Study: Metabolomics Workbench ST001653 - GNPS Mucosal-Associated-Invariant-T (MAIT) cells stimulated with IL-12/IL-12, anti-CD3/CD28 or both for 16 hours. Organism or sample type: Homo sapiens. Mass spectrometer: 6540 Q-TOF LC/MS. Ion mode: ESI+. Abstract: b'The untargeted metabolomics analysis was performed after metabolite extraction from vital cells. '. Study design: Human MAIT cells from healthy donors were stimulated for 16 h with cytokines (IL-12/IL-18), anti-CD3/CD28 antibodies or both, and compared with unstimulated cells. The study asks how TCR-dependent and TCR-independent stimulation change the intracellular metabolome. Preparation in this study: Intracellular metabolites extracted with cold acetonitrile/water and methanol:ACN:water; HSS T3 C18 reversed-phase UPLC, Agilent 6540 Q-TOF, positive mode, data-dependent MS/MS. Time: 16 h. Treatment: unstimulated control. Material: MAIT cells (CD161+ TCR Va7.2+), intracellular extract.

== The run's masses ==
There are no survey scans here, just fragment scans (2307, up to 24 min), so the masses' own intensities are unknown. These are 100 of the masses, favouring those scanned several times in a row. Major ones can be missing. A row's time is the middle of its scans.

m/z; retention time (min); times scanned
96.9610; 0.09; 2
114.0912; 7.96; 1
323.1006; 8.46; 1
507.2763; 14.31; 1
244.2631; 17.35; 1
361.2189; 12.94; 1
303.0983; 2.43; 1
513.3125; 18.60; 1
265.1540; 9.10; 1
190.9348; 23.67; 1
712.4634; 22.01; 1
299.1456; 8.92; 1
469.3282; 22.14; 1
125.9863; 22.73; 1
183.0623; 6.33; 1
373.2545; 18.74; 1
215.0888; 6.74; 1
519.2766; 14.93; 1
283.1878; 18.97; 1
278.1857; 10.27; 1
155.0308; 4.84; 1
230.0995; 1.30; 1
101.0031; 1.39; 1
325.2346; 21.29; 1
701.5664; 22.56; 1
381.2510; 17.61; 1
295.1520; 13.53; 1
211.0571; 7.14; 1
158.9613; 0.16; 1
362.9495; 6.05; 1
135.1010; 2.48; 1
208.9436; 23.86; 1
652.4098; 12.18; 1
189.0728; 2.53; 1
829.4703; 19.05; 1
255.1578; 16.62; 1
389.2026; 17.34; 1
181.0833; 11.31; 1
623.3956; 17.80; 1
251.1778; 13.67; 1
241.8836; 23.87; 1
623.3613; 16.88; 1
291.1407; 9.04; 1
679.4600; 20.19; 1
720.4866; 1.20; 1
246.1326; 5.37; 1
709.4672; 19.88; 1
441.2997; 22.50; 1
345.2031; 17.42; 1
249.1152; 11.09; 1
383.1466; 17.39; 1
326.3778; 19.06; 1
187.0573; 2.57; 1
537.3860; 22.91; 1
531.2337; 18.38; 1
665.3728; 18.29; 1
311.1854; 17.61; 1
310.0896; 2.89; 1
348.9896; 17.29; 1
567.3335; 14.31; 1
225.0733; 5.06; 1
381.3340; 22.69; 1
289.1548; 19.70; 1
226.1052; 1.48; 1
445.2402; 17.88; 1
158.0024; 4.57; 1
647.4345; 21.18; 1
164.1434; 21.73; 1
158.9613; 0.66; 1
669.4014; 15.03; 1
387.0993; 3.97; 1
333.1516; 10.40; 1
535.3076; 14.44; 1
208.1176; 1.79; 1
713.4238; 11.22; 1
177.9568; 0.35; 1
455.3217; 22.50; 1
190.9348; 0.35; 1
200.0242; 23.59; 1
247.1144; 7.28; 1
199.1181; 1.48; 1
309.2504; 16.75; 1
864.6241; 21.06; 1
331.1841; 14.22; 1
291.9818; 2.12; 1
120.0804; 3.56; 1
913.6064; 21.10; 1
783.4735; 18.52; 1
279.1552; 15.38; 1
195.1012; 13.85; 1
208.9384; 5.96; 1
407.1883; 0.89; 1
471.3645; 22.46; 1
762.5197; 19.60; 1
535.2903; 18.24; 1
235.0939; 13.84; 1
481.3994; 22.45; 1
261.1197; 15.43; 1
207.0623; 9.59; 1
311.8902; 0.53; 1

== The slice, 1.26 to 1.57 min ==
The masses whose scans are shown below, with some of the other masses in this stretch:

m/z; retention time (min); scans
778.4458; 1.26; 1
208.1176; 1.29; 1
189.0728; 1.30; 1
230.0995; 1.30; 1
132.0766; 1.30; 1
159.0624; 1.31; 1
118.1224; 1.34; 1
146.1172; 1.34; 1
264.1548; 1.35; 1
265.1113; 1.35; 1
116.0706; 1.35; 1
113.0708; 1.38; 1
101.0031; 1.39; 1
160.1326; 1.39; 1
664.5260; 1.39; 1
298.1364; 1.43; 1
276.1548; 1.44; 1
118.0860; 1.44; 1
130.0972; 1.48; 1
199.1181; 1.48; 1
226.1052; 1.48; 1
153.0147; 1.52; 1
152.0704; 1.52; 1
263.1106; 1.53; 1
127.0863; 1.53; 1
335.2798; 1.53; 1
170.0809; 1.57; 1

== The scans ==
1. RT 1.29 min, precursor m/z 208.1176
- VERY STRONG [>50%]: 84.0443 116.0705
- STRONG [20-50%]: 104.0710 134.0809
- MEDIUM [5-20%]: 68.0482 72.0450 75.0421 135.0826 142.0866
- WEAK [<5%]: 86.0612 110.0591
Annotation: Composition C8H18NO5+; not identified further.
Peak formulas, by exact mass: 142.0866 = C7H12NO2+; 134.0809 = C5H12NO3+ loss of C3H6O2; 116.0705 = C5H10NO2+ loss of C3H8O3; 110.0591 = C6H8NO+; 104.0710 = C4H10NO2+; 84.0443 = C4H6NO+; 72.0450 = C3H6NO+

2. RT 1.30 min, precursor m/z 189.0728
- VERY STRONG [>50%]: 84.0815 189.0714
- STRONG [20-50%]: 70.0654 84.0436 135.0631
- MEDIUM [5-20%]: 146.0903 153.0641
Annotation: Low-mass fragments fit 84.0436 C4H6NO+. Commonly read as 84.0436 (glutamate or glutamine fragment), though other structures fit.

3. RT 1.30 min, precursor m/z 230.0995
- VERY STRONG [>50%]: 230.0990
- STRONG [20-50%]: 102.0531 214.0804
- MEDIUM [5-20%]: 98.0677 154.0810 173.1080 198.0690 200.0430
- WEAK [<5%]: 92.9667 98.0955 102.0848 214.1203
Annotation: Composition C8H17NNaO5+; not identified further. This ion alone may not settle the call.

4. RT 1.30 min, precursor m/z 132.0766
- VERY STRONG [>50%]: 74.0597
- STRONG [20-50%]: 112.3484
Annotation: C4H10N3O2+; most likely C4H9N3O2 as [M+H]+. No structure assigned. Class: Carboxylic acids and derivatives. A better scan would help confirm this.
Candidates for C4H9N3O2 [M+H]+, with the chance of each: Creatine, CN(CC(=O)O)C(=N)N 0.35; 2-carbamimidamidopropanoic acid, CC(NC(=N)N)C(=O)O 0.03; none of these 0.62
Peak formulas, by exact mass: 74.0597 = C3H8NO+ loss of CH2N2O

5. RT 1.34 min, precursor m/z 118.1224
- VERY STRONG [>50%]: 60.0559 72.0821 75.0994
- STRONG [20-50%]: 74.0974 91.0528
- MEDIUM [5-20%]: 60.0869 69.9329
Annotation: Composition C6H16NO+; not identified further.

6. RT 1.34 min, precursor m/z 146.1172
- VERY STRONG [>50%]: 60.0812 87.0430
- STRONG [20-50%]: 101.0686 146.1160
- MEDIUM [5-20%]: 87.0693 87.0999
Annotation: Composition C7H16NO2+; not identified further.
Peak formulas, by exact mass: 146.1160 = C7H16NO2+ precursor; 87.0430 = C4H7O2+ loss of C3H9N; 60.0812 = C3H10N+ loss of C4H6O2

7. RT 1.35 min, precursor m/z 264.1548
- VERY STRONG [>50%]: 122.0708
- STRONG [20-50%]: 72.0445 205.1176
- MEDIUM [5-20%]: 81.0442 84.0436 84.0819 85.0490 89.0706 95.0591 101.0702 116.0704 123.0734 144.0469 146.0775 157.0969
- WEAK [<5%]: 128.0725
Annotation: Low-mass fragments fit 116.0704 C5H10NO2+, 101.0702 C4H9N2O+, 89.0706 C3H9N2O+, 84.0436 C4H6NO+, 72.0445 C3H6NO+. Candidate ion formulas, none certain: C10H22N3O5+ 0.28.

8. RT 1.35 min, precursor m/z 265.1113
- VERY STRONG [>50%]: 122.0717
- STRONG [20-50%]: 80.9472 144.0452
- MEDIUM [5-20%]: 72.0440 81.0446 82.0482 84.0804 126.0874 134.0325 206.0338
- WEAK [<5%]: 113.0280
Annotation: Composition C12H17N4OS+; not identified further. Class: Diazines.
Peak formulas, by exact mass: 122.0717 = C6H8N3+; 84.0804 = C5H10N+; 81.0446 = C4H5N2+; 72.0440 = C3H6NO+

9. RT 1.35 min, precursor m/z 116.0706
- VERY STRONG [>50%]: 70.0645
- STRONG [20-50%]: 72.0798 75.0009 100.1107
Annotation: Composition C5H10NO2+; not identified further. Possibly formed in the source.
Peak formulas, by exact mass: 72.0798 = C4H10N+ loss of CO2; 70.0645 = C4H8N+ loss of CH2O2

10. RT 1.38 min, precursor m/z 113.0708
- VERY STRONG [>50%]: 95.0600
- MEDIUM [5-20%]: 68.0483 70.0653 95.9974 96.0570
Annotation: C5H9N2O+; most likely C5H8N2O as [M+H]+. No structure assigned.
Candidates for C5H8N2O [M+H]+, with the chance of each: (1-methylimidazol-4-yl)methanol, Cn1cnc(CO)c1 0.17; none of these 0.83
Peak formulas, by exact mass: 95.0600 = C5H7N2+ loss of H2O; 70.0653 = C4H8N+ loss of HNCO

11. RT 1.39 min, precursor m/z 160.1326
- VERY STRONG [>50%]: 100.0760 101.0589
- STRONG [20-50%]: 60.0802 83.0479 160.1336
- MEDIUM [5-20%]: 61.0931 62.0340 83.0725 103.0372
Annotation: Composition C8H18NO2+; not identified further.
Peak formulas, by exact mass: 160.1336 = C8H18NO2+ precursor; 101.0589 = C5H9O2+ loss of C3H9N; 100.0760 = C5H10NO+ loss of C3H8O; 60.0802 = C3H10N+

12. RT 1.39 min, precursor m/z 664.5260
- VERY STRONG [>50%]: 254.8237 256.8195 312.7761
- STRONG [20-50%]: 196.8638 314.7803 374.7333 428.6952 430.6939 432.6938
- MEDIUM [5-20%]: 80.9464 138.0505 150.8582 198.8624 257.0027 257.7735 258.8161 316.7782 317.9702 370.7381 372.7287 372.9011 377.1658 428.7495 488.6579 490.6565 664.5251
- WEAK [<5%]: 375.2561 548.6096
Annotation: Reads as inorganic or metal-containing ion.

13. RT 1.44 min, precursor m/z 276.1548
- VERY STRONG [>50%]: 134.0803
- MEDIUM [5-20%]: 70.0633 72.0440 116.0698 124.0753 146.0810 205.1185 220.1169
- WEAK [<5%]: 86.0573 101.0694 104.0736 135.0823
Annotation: Candidate ion formulas, none certain: C11H22N3O5+ 0.52. Top candidate: [M+H]+ of C11H21N3O5. Assuming C11H22N3O5+: fragment formulas: 220.1169 C9H18NO5+, 205.1185 C8H17N2O4+, 146.0810 C6H12NO3+, 134.0803 C5H12NO3+, 124.0753 C7H10NO+, 116.0698 C5H10NO2+, 72.0440 C3H6NO+.

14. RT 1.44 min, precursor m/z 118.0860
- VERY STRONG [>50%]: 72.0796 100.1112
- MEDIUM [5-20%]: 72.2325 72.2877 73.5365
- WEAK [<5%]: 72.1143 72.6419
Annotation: Tentative composition C5H12NO2+. A better scan would help confirm this.

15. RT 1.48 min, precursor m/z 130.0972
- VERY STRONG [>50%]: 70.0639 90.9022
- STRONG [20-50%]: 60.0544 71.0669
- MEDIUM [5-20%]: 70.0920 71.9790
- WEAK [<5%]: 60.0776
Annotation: Tentative composition C5H12N3O+.

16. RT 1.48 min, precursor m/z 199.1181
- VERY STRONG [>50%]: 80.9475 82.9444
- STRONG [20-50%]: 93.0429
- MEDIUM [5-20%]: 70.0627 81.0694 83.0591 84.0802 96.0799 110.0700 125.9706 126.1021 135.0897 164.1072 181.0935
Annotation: Low-mass fragments fit 126.1021 C6H12N3+, 96.0799 C6H10N+, 84.0802 C5H10N+, 81.0694 C6H9+. Commonly read as 84.0802 (lysine or pipecolate immonium), though other structures fit.

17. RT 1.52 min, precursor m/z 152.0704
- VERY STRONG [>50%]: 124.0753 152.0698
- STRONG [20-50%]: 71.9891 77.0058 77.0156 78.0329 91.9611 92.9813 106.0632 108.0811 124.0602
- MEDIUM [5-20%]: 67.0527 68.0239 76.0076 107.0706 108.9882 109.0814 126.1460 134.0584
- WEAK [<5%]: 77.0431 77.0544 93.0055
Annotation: C8H10NO2+; most likely C8H9NO2 as [M+H]+. No structure assigned.

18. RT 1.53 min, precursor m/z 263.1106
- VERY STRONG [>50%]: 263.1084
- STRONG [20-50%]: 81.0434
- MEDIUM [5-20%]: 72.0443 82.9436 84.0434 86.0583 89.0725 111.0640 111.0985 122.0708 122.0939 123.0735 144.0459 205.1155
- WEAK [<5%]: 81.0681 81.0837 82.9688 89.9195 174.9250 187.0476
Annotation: Low-mass fragments fit 122.0708 C6H8N3+, 84.0434 C4H6NO+, 72.0443 C3H6NO+. Commonly read as 84.0434 (glutamate or glutamine fragment), though other structures fit.

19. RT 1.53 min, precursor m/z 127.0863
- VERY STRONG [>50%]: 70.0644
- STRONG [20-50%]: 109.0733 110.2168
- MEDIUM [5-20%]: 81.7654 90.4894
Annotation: C6H11N2O+; most likely C6H10N2O as [M+H]+. No structure assigned.
Candidates for C6H10N2O [M+H]+, with the chance of each: 4-Morpholineacetonitrile, N#CCN1CCOCC1 0.37; none of these 0.63
Peak formulas, by exact mass: 70.0644 = C4H8N+ loss of C2H3NO

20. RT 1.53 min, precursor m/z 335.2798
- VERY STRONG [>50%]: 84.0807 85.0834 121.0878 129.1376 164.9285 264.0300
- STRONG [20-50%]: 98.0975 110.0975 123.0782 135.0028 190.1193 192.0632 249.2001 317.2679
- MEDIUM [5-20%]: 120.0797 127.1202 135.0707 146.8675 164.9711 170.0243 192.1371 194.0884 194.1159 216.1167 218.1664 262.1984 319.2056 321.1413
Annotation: Losses from the precursor: H2O to 317.2679. Low-mass fragments fit 129.1376 C7H17N2+, 120.0797 C8H10N+, 84.0807 C5H10N+. Commonly read as 84.0807 (lysine or pipecolate immonium), though other structures fit.

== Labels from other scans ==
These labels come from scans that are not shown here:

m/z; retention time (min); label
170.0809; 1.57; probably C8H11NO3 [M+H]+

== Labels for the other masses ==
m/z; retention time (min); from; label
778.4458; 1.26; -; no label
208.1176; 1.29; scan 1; C8H18NO5+
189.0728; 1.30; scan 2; no label
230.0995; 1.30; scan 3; probably C8H17NNaO5+
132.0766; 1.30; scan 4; probably C4H9N3O2 [M+H]+
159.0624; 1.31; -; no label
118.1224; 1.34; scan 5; probably C6H16NO+
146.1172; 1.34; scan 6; C7H16NO2+
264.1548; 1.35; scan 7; no label
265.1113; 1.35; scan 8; C12H17N4OS+
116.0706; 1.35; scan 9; C5H10NO2+
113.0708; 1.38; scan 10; probably C5H8N2O [M+H]+
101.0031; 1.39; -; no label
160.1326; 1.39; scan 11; C8H18NO2+
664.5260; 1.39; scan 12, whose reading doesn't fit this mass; no label
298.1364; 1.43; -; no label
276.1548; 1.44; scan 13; no label
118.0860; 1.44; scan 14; tentatively C5H12NO2+
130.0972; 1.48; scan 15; tentatively C5H12N3O+
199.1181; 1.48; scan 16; no label
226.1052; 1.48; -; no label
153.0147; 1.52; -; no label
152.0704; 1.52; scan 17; probably C8H9NO2 [M+H]+
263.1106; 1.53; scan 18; no label
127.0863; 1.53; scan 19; probably C6H10N2O [M+H]+
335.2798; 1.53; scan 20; no label